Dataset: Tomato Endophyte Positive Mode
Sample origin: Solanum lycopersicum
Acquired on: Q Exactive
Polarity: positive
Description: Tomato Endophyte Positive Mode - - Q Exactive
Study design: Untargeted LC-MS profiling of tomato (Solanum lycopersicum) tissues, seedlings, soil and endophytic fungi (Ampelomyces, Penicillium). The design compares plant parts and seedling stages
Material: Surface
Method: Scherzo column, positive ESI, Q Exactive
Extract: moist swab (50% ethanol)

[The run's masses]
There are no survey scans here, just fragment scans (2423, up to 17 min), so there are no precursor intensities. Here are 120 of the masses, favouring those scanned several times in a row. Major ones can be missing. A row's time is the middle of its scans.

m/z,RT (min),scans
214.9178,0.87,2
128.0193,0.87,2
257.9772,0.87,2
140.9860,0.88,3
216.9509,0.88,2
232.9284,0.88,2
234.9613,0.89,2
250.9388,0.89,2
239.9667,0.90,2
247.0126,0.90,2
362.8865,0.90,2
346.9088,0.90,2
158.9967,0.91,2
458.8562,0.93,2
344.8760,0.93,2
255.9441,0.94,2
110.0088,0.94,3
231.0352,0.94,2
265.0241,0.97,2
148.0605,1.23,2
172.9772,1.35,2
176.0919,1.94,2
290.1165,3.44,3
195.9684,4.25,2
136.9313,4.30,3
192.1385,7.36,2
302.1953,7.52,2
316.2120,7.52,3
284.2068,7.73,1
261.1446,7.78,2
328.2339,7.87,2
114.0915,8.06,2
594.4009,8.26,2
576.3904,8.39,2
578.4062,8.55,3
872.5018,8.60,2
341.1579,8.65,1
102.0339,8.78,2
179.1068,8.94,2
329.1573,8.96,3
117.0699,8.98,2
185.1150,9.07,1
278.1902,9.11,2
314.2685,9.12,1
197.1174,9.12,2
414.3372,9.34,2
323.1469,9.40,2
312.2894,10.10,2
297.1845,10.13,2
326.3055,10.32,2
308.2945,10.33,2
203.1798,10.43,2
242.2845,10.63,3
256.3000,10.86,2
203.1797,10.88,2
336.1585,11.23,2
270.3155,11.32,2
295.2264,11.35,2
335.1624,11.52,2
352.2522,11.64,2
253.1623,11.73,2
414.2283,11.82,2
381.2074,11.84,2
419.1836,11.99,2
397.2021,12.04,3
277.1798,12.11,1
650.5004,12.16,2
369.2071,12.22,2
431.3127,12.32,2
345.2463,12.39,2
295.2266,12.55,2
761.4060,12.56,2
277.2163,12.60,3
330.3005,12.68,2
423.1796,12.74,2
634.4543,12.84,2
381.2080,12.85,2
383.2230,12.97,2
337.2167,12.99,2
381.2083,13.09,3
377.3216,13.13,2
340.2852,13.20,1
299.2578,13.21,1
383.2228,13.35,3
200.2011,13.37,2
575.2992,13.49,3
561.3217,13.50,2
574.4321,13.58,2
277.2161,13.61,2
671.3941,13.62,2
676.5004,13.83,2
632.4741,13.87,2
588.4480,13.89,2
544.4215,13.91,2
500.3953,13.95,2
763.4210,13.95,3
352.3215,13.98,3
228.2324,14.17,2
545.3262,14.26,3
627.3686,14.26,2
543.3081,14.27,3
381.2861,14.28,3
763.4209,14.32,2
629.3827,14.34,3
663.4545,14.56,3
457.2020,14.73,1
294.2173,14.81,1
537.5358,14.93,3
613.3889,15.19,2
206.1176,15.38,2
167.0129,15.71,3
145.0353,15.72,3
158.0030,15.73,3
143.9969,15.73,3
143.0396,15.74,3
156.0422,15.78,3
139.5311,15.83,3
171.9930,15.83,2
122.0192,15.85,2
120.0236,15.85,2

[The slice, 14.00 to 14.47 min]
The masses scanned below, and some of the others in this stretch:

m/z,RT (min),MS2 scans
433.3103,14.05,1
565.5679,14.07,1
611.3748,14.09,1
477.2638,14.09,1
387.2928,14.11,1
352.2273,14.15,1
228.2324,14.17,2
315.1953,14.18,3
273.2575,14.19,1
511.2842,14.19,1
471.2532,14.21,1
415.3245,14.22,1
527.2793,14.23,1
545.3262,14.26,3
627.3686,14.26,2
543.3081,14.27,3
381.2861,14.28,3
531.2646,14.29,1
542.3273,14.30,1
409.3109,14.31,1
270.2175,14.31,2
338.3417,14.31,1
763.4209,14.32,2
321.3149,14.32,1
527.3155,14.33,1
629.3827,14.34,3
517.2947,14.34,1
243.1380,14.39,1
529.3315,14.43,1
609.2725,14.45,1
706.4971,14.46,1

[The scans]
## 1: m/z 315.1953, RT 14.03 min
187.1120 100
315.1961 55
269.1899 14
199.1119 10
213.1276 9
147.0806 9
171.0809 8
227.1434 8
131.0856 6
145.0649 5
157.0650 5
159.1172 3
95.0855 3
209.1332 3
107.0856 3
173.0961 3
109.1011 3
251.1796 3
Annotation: C20H26O3, seen as [M+H]+. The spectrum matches 1,4a-dimethyl-9-oxo-7-propan-2-yl-3,4,10,10a-tetrahydro-2H-phenanthrene-1-carboxylic acid, C1C(=O)c2cc(C(C)C)ccc2C2(C)CCCC(C)(C(=O)O)C12 (MSI level 2). Class: Prenol lipids.
Annotated peaks: 315.1961 = precursor; 269.1899 = C19H25O+ (CH2O2 lost); 251.1796 = C19H23+ (CH2O2 + H2O lost); 227.1434 = C16H19O+ (C4H8O2 lost); 213.1276 = C15H17O+ (C5H10O2 lost); 209.1332 = C16H17+ (C4H10O3 lost); 199.1119 = C14H15O+ (C6H12O2 lost); 187.1120 = C13H15O+ (C7H12O2 lost); 173.0961 = C12H13O+ (C8H14O2 lost); 171.0809 = C12H11O+ (C8H16O2 lost); 159.1172 = C12H15+ (C8H12O3 lost); 157.0650 = C11H9O+ (C9H18O2 lost); 147.0806 = C10H11O+ (C10H16O2 lost); 145.0649 = C10H9O+ (C10H18O2 lost); 131.0856 = C10H11+ (C10H16O3 lost); 109.1011 = C8H13+; 107.0856 = C8H11+

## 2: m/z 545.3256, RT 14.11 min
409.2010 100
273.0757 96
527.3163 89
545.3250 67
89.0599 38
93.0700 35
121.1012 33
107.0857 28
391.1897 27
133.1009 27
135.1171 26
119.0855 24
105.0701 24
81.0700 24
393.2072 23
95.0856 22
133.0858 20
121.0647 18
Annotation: Ion formula probably C35H45O5+.
Annotated peaks: 545.3250 = precursor; 527.3163 = C35H43O4+ (H2O lost); 409.2010 = C25H29O5+ (C10H16 lost); 393.2072 = C25H29O4+ (C10H16O lost); 391.1897 = C25H27O4+ (C10H18O lost); 273.0757 = C15H13O5+; 135.1171 = C10H15+; 133.1009 = C10H13+; 121.1012 = C9H13+; 121.0647 = C8H9O+; 119.0855 = C9H11+; 107.0857 = C8H11+; 105.0701 = C8H9+; 95.0856 = C7H11+; 93.0700 = C7H9+; 81.0700 = C6H9+

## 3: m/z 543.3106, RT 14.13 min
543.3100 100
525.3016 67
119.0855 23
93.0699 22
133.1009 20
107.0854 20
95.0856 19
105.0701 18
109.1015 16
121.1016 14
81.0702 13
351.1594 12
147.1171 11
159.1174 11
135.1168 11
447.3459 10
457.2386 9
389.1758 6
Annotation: Ion formula probably C35H43O5+.
Annotated peaks: 543.3100 = precursor; 525.3016 = C35H41O4+ (H2O lost); 457.2386 = C30H33O4+ (C5H10O lost); 389.1758 = C25H25O4+ (C10H18O lost); 351.1594 = C22H23O4+ (C13H20O lost); 159.1174 = C12H15+; 147.1171 = C11H15+; 135.1168 = C10H15+; 133.1009 = C10H13+; 121.1016 = C9H13+; 119.0855 = C9H11+; 109.1015 = C8H13+; 107.0854 = C8H11+; 105.0701 = C8H9+; 95.0856 = C7H11+; 93.0699 = C7H9+; 81.0702 = C6H9+

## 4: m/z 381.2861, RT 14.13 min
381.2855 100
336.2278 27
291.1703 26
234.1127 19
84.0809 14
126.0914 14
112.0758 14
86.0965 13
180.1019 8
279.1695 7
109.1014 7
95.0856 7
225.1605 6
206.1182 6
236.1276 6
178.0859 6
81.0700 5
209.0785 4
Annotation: Mass differences fit C2H7N to 336.2278. By mass alone: 126.0914 C7H12NO+, 112.0758 C6H10NO+, 109.1014 C8H13+, 95.0856 C7H11+, 86.0965 C5H12N+, 84.0809 C5H10N+, 81.0700 C6H9+. Possible markers: 86.0965 (leucine or isoleucine immonium), 84.0809 (lysine or pipecolate immonium). Formula candidates: C20H37N4O3+, score 0.10.

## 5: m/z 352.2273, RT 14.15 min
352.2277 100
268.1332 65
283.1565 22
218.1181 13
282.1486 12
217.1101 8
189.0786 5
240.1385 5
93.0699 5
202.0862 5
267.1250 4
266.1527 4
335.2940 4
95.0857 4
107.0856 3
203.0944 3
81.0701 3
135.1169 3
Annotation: Ion C23H30NO2+, likely [M+H]+ of C23H29NO2; structure open.
Annotated peaks: 352.2277 = precursor; 283.1565 = C18H21NO2+•; 282.1486 = C18H20NO2+ (C5H10 lost); 268.1332 = C17H18NO2+ (C6H12 lost); 240.1385 = C16H18NO+ (C7H12O lost); 218.1181 = C13H16NO2+ (C10H14 lost); 217.1101 = C13H15NO2+•; 202.0862 = C12H12NO2+ (C11H18 lost); 135.1169 = C10H15+; 107.0856 = C8H11+; 95.0857 = C7H11+; 93.0699 = C7H9+; 81.0701 = C6H9+

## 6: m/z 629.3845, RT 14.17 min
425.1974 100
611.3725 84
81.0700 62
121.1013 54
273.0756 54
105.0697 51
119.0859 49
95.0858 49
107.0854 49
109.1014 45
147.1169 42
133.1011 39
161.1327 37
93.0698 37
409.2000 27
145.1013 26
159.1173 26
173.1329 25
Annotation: Ion C40H53O6+, likely [2M+H]+ of C20H26O3; structure open. Class: Prenol lipids. Another ion of the same compound would help confirm this.
Annotated peaks: 611.3725 = C40H51O5+ (H2O lost); 425.1974 = C25H29O6+; 409.2000 = C25H29O5+; 273.0756 = C15H13O5+; 173.1329 = C13H17+; 161.1327 = C12H17+; 159.1173 = C12H15+; 147.1169 = C11H15+; 145.1013 = C11H13+; 133.1011 = C10H13+; 121.1013 = C9H13+; 119.0859 = C9H11+; 109.1014 = C8H13+; 107.0854 = C8H11+; 105.0697 = C8H9+; 95.0858 = C7H11+; 93.0698 = C7H9+; 81.0700 = C6H9+

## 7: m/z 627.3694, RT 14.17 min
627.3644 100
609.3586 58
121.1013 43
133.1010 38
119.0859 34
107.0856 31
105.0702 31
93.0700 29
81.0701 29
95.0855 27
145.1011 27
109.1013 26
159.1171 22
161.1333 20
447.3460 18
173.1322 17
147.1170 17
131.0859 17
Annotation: Mass differences fit H2O to 609.3586. Formula candidates: C40H51O6+, score 0.79. If right, neutral C40H50O6, [M+H]+. Assuming C40H51O6+: fragments: 609.3586 C40H49O5+, 173.1322 C13H17+, 161.1333 C12H17+, 159.1171 C12H15+, 147.1170 C11H15+, 145.1011 C11H13+, 133.1010 C10H13+, 131.0859 C10H11+, 121.1013 C9H13+, 119.0859 C9H11+, 109.1013 C8H13+, 107.0856 C8H11+, 105.0702 C8H9+, 95.0855 C7H11+, 93.0700 C7H9+, 81.0701 C6H9+.

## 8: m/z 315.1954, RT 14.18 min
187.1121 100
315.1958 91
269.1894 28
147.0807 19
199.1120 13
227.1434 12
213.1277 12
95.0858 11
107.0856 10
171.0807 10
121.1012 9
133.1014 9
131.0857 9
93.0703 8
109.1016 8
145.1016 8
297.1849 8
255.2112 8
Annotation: [M+H]+ of C20H26O3; a weak lead is CC(C)c1ccc2c(c1)C(=O)CC1C(C)(C(=O)O)CCCC21C or something close to it. Class: Prenol lipids.
Candidates for C20H26O3 [M+H]+, with the chance of each: CC(C)c1ccc2c(c1)C(=O)CC1C(C)(C(=O)O)CCCC21C (0.47); CC(C)c1ccc2c(c1)C(=O)CC1C(C)(OC=O)CCCC21C (0.08); 12-Oxograndiflorenic acid, C=C1CC23CCC4C(C)(C(=O)O)CCCC4(C)C2=CC(=O)C1C3 (0.06); CC(C)c1ccc2c(c1)CC(=O)C1C(C)(C(=O)O)CCCC21C (0.05); CC(C)c1ccc2c(c1)C(=O)CC1(C)C(C(=O)O)CCCC21C (0.04); something else (0.30)
Annotated peaks: 315.1958 = precursor; 297.1849 = C20H25O2+ (H2O lost); 269.1894 = C19H25O+ (CH2O2 lost); 227.1434 = C16H19O+ (C4H8O2 lost); 213.1277 = C15H17O+ (C5H10O2 lost); 199.1120 = C14H15O+ (C6H12O2 lost); 187.1121 = C13H15O+ (C7H12O2 lost); 171.0807 = C12H11O+ (C8H16O2 lost); 147.0807 = C10H11O+ (C10H16O2 lost); 145.1016 = C11H13+ (C9H14O3 lost); 133.1014 = C10H13+ (C10H14O3 lost); 131.0857 = C10H11+ (C10H16O3 lost); 121.1012 = C9H13+ (C11H14O3 lost); 109.1016 = C8H13+; 107.0856 = C8H11+; 95.0858 = C7H11+; 93.0703 = C7H9+

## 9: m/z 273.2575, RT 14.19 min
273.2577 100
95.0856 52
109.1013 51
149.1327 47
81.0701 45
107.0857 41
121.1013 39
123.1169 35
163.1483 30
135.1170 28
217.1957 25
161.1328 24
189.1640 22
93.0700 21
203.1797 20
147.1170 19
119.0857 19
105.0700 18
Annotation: Ion formula C20H33+; adduct and structure open.
Annotated peaks: 273.2577 = precursor; 217.1957 = C16H25+ (C4H8 lost); 203.1797 = C15H23+ (C5H10 lost); 189.1640 = C14H21+ (C6H12 lost); 163.1483 = C12H19+ (C8H14 lost); 161.1328 = C12H17+ (C8H16 lost); 149.1327 = C11H17+ (C9H16 lost); 147.1170 = C11H15+ (C9H18 lost); 135.1170 = C10H15+ (C10H18 lost); 123.1169 = C9H15+ (C11H18 lost); 121.1013 = C9H13+ (C11H20 lost); 119.0857 = C9H11+ (C11H22 lost); 109.1013 = C8H13+ (C12H20 lost); 107.0857 = C8H11+ (C12H22 lost); 105.0700 = C8H9+ (C12H24 lost); 95.0856 = C7H11+ (C13H22 lost); 93.0700 = C7H9+ (C13H24 lost); 81.0701 = C6H9+ (C14H24 lost)

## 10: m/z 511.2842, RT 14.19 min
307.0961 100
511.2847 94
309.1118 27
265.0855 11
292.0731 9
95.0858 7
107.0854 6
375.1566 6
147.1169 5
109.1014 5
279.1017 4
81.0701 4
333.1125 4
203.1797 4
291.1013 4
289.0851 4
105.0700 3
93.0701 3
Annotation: Formula candidates: C34H39O4+, score 0.66; C26H43N2O6S+, score 0.17. Assuming C34H39O4+: assigned product ions: 333.1125 C21H17O4+, 309.1118 C19H17O4+, 307.0961 C19H15O4+, 279.1017 C18H15O3+, 265.0855 C17H13O3+, 147.1169 C11H15+, 109.1014 C8H13+, 107.0854 C8H11+, 95.0858 C7H11+, 81.0701 C6H9+.

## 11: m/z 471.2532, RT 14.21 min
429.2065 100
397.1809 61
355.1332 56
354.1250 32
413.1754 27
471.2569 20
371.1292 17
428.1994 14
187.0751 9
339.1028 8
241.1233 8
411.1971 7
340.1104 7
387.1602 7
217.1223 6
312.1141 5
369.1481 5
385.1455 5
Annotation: Mass differences fit C3H6 to 429.2065. Formula candidates: C31H35O4+, score 0.82. Assuming C31H35O4+: fragments: 429.2065 C28H29O4+, 413.1754 C27H25O4+, 411.1971 C28H27O3+, 397.1809 C27H25O3+, 387.1602 C25H23O4+, 385.1455 C25H21O4+, 371.1292 C24H19O4+, 369.1481 C25H21O3+, 355.1332 C24H19O3+, 241.1233 C16H17O2+, 217.1223 C14H17O2+, 187.0751 C12H11O2+.

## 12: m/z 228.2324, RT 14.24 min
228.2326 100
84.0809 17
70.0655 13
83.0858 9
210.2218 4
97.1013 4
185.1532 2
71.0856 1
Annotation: Ion C14H30NO+, likely [M+H]+ of C14H29NO; structure open.
Candidates for C14H29NO [M+H]+, with the chance of each: N-tetradecylidenehydroxylamine, CCCCCCCCCCCCCC=NO (0.15); something else (0.85)
Annotated peaks: 228.2326 = precursor; 210.2218 = C14H28N+ (H2O lost); 97.1013 = C7H13+ (C7H17NO lost); 84.0809 = C5H10N+ (C9H20O lost); 83.0858 = C6H11+ (C8H19NO lost); 71.0856 = C5H11+ (C9H19NO lost); 70.0655 = C4H8N+ (C10H22O lost)

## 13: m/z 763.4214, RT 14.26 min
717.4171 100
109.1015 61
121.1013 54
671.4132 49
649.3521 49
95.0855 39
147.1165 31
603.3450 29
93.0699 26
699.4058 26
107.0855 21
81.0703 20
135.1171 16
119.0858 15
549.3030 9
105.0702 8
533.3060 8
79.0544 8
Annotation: Mass differences fit CH2O2 to 717.4171, CH2O2 + H2O to 699.4058. By mass alone: 147.1165 C11H15+, 135.1171 C10H15+, 121.1013 C9H13+, 119.0858 C9H11+, 109.1015 C8H13+, 107.0855 C8H11+, 105.0702 C8H9+, 95.0855 C7H11+, 93.0699 C7H9+, 81.0703 C6H9+, 79.0544 C6H7+.

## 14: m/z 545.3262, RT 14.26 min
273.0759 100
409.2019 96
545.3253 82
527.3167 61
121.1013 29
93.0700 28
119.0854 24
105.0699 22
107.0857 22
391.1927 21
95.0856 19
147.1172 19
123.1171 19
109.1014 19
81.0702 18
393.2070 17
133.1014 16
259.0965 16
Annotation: Ion formula probably C35H45O5+.
Annotated peaks: 545.3253 = precursor; 527.3167 = C35H43O4+ (H2O lost); 409.2019 = C25H29O5+ (C10H16 lost); 393.2070 = C25H29O4+ (C10H16O lost); 391.1927 = C25H27O4+ (C10H18O lost); 273.0759 = C15H13O5+; 259.0965 = C15H15O4+; 147.1172 = C11H15+; 133.1014 = C10H13+; 123.1171 = C9H15+; 121.1013 = C9H13+; 119.0854 = C9H11+; 109.1014 = C8H13+; 107.0857 = C8H11+; 105.0699 = C8H9+; 95.0856 = C7H11+; 93.0700 = C7H9+; 81.0702 = C6H9+

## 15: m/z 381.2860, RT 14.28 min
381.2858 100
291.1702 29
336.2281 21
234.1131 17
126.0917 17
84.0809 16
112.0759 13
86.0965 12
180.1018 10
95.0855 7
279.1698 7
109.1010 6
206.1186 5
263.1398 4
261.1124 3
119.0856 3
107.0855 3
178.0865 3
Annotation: Ion formula probably C20H37N4O3+. This scan alone may not settle the call.
Candidates for C20H36N4O3 [M+H]+, with the chance of each: CCCCN1C(=O)C(CC(=O)NCCCN(C)C)CC(C(=O)N(C)C)=C1C (0.37); something else (0.63)
Annotated peaks: 381.2858 = precursor; 336.2281 = C18H30N3O3+ (C2H7N lost); 279.1698 = C15H23N2O3+ (C5H14N2 lost); 206.1186 = C12H16NO2+ (C8H21N3O lost); 180.1018 = C10H14NO2+; 178.0865 = C10H12NO2+; 126.0917 = C7H12NO+; 119.0856 = C9H11+; 112.0759 = C6H10NO+; 109.1010 = C8H13+; 107.0855 = C8H11+; 95.0855 = C7H11+; 86.0965 = C5H12N+; 84.0809 = C5H10N+

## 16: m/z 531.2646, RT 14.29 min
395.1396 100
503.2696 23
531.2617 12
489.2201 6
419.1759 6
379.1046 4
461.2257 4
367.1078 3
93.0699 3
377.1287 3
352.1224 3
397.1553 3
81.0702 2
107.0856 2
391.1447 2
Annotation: Mass differences fit CO to 503.2696. Formula candidates: C35H35N2O3+, score 0.48.

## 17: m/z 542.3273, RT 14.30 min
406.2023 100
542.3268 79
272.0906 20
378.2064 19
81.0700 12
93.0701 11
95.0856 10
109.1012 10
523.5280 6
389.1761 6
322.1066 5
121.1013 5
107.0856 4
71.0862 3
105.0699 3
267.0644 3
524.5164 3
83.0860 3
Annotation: By mass alone: 109.1012 C8H13+, 95.0856 C7H11+, 93.0701 C7H9+, 81.0700 C6H9+.

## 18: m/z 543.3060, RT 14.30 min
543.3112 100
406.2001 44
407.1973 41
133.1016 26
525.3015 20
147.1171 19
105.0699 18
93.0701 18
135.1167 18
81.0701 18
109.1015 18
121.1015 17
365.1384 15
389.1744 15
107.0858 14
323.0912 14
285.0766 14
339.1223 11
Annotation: By mass alone: 147.1171 C11H15+, 135.1167 C10H15+, 133.1016 C10H13+, 121.1015 C9H13+, 109.1015 C8H13+, 107.0858 C8H11+, 105.0699 C8H9+, 93.0701 C7H9+, 81.0701 C6H9+.

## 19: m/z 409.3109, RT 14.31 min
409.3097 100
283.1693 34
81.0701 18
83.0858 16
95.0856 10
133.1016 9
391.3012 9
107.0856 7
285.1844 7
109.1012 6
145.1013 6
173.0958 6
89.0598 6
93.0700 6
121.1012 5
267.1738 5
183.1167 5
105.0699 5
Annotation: Ion formula probably C28H41O2+. Possibly formed in the source.
Annotated peaks: 409.3097 = precursor; 391.3012 = C28H39O+ (H2O lost); 285.1844 = C19H25O2+ (C9H16 lost); 283.1693 = C19H23O2+ (C9H18 lost); 267.1738 = C19H23O+ (C9H18O lost); 183.1167 = C14H15+; 173.0958 = C12H13O+; 145.1013 = C11H13+; 133.1016 = C10H13+; 121.1012 = C9H13+; 109.1012 = C8H13+; 107.0856 = C8H11+; 105.0699 = C8H9+; 95.0856 = C7H11+; 93.0700 = C7H9+; 83.0858 = C6H11+; 81.0701 = C6H9+

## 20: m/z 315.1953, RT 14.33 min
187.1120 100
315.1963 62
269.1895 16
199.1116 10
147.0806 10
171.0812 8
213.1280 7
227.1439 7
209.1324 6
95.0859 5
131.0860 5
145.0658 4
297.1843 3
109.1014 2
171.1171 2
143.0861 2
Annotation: Level 2: 1,4a-dimethyl-9-oxo-7-propan-2-yl-3,4,10,10a-tetrahydro-2H-phenanthrene-1-carboxylic acid | C20H26O3 | [M+H]+ | CC(C)c1ccc2c(c1)C(=O)CC1C(C)(C(=O)O)CCCC21C.
Annotated peaks: 315.1963 = precursor; 269.1895 = C19H25O+ (CH2O2 lost); 227.1439 = C16H19O+ (C4H8O2 lost); 213.1280 = C15H17O+ (C5H10O2 lost); 209.1324 = C16H17+ (C4H10O3 lost); 199.1116 = C14H15O+ (C6H12O2 lost); 187.1120 = C13H15O+ (C7H12O2 lost); 171.1171 = C13H15+ (C7H12O3 lost); 171.0812 = C12H11O+ (C8H16O2 lost); 147.0806 = C10H11O+ (C10H16O2 lost); 145.0658 = C10H9O+ (C10H18O2 lost); 143.0861 = C11H11+ (C9H16O3 lost); 131.0860 = C10H11+ (C10H16O3 lost); 109.1014 = C8H13+

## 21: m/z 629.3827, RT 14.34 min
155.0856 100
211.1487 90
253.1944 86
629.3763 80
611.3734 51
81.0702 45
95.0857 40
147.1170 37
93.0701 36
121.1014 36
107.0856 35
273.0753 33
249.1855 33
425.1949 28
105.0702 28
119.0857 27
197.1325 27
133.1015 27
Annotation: Mass differences fit H2O to 611.3734. By mass alone: 155.0856 C12H11+, 147.1170 C11H15+, 133.1015 C10H13+, 121.1014 C9H13+, 119.0857 C9H11+, 107.0856 C8H11+, 105.0702 C8H9+, 95.0857 C7H11+, 93.0701 C7H9+, 81.0702 C6H9+.

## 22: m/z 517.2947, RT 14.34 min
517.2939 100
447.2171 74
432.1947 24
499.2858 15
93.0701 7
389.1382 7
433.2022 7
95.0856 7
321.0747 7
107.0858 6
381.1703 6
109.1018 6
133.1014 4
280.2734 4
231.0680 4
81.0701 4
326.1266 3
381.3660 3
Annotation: Mass differences fit H2O to 499.2858. By mass alone: 133.1014 C10H13+, 109.1018 C8H13+, 107.0858 C8H11+, 95.0856 C7H11+, 93.0701 C7H9+. Formula candidates: C25H45N2O7S+, score 0.36.

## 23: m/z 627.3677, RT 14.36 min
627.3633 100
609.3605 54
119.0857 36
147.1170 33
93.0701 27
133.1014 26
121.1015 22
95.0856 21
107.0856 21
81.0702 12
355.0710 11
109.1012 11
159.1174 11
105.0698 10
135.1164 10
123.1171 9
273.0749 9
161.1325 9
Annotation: By mass alone: 161.1325 C12H17+, 159.1174 C12H15+, 147.1170 C11H15+, 135.1164 C10H15+, 133.1014 C10H13+, 123.1171 C9H15+, 121.1015 C9H13+, 119.0857 C9H11+, 109.1012 C8H13+, 107.0856 C8H11+, 105.0698 C8H9+, 95.0856 C7H11+, 93.0701 C7H9+, 81.0702 C6H9+.

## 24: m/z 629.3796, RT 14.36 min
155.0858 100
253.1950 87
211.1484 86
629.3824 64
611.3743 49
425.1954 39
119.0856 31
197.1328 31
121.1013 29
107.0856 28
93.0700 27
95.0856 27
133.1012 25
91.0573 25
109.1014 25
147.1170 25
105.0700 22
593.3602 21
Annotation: Mass differences fit 2 H2O to 593.3602. By mass alone: 155.0858 C12H11+, 147.1170 C11H15+, 133.1012 C10H13+, 121.1013 C9H13+, 119.0856 C9H11+, 109.1014 C8H13+, 107.0856 C8H11+, 105.0700 C8H9+, 95.0856 C7H11+, 93.0700 C7H9+. Formula candidates: C35H53N2O8+, score 0.21.

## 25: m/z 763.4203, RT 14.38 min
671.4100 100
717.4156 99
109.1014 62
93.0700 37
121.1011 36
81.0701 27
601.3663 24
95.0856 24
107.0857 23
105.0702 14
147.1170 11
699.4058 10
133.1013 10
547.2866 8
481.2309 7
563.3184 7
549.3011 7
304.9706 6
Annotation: Mass differences fit CH2O2 to 717.4156, CH2O2 + H2O to 699.4058, C6H10O5 to 601.3663. By mass alone: 147.1170 C11H15+, 133.1013 C10H13+, 121.1011 C9H13+, 109.1014 C8H13+, 107.0857 C8H11+, 105.0702 C8H9+, 95.0856 C7H11+, 93.0700 C7H9+, 81.0701 C6H9+.

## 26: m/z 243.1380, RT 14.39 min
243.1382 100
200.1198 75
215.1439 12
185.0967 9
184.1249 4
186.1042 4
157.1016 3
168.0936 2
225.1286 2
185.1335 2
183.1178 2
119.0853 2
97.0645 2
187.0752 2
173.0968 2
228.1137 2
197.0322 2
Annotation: Ion formula C16H19O2+; adduct and structure open.
Annotated peaks: 243.1382 = precursor; 215.1439 = C15H19O+ (CO lost); 200.1198 = C14H16O+•; 185.0967 = C13H13O+ (C3H6O lost)

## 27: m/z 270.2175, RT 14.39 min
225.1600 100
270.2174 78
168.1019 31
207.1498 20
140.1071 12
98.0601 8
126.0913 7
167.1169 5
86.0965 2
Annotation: Ion C14H28N3O2+, likely [M+H]+ of C14H27N3O2; structure open.
Annotated peaks: 270.2174 = precursor; 225.1600 = C12H21N2O2+ (C2H7N lost); 207.1498 = C12H19N2O+; 168.1019 = C9H14NO2+ (C5H14N2 lost); 140.1071 = C8H14NO+ (C6H14N2O lost); 126.0913 = C7H12NO+ (C7H16N2O lost); 98.0601 = C5H8NO+ (C9H20N2O lost)

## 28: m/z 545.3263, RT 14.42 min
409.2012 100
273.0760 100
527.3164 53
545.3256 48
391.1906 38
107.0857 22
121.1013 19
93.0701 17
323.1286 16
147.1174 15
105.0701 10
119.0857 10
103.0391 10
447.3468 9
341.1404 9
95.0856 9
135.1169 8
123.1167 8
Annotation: Ion formula probably C35H45O5+.
Annotated peaks: 545.3256 = precursor; 527.3164 = C35H43O4+ (H2O lost); 409.2012 = C25H29O5+ (C10H16 lost); 391.1906 = C25H27O4+ (C10H18O lost); 341.1404 = C20H21O5+; 323.1286 = C20H19O4+; 273.0760 = C15H13O5+; 147.1174 = C11H15+; 135.1169 = C10H15+; 123.1167 = C9H15+; 121.1013 = C9H13+; 119.0857 = C9H11+; 107.0857 = C8H11+; 105.0701 = C8H9+; 103.0391 = C4H7O3+; 95.0856 = C7H11+; 93.0701 = C7H9+

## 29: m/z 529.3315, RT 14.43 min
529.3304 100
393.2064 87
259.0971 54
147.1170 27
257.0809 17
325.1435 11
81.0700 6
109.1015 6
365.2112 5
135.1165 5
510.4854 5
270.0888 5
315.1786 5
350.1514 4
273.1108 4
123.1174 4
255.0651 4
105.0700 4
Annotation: Formula candidates: C35H45O4+, score 0.60. Assuming C35H45O4+: fragments: 393.2064 C25H29O4+, 365.2112 C24H29O3+, 325.1435 C20H21O4+, 259.0971 C15H15O4+, 257.0809 C15H13O4+, 255.0651 C15H11O4+, 147.1170 C11H15+, 135.1165 C10H15+, 123.1174 C9H15+, 109.1015 C8H13+, 105.0700 C8H9+, 81.0700 C6H9+.

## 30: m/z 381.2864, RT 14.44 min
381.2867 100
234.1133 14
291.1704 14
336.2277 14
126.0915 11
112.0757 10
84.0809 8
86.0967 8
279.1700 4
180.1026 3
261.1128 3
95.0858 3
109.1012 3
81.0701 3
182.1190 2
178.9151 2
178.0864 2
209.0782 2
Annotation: Ion formula probably C20H37N4O3+. This scan alone may not settle the call.
Annotated peaks: 381.2867 = precursor; 336.2277 = C18H30N3O3+ (C2H7N lost); 279.1700 = C15H23N2O3+ (C5H14N2 lost); 180.1026 = C10H14NO2+; 178.0864 = C10H12NO2+; 126.0915 = C7H12NO+; 112.0757 = C6H10NO+; 109.1012 = C8H13+; 95.0858 = C7H11+; 86.0967 = C5H12N+; 84.0809 = C5H10N+; 81.0701 = C6H9+

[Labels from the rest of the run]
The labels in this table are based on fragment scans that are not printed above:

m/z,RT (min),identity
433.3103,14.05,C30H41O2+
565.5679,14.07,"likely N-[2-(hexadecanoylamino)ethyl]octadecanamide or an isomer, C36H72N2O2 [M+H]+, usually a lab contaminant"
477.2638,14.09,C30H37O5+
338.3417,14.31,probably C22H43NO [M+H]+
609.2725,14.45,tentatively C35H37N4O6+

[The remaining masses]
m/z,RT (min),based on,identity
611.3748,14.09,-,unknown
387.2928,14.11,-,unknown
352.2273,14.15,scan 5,probably C23H29NO2 [M+H]+
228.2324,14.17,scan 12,probably C14H29NO [M+H]+
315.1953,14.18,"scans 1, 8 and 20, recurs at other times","putatively 1,4a-dimethyl-9-oxo-7-propan-2-yl-3,4,10,10a-tetrahydro-2H-phenanthrene-1-carboxylic acid, C20H26O3 [M+H]+ (perhaps background, or a peak's tail)"
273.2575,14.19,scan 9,C20H33+
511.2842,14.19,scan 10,unknown
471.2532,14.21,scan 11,unknown
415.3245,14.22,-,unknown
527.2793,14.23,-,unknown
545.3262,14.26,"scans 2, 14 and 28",tentatively C35H45O5+
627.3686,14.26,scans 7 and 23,unknown
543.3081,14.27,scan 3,tentatively C35H43O5+
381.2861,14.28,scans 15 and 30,tentatively C20H37N4O3+
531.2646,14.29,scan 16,unknown
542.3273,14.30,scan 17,unknown
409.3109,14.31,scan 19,tentatively C28H41O2+
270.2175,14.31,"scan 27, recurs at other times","probably C14H27N3O2 [M+H]+ (perhaps background, or a peak's tail)"
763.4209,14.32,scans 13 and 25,unknown
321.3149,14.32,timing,probably [M+H-NH3]+ of the molecule that gives 338.3417 (C22H43NO)
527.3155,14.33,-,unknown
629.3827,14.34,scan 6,probably C20H26O3 [2M+H]+
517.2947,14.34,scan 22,unknown
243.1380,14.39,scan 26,C16H19O2+
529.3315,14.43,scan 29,unknown
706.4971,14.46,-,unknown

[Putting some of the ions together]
- At 14.31 min, 2 masses probably come from one molecule, C22H43NO: 338.3417 [M+H]+ and 321.3149 [M+H-NH3]+.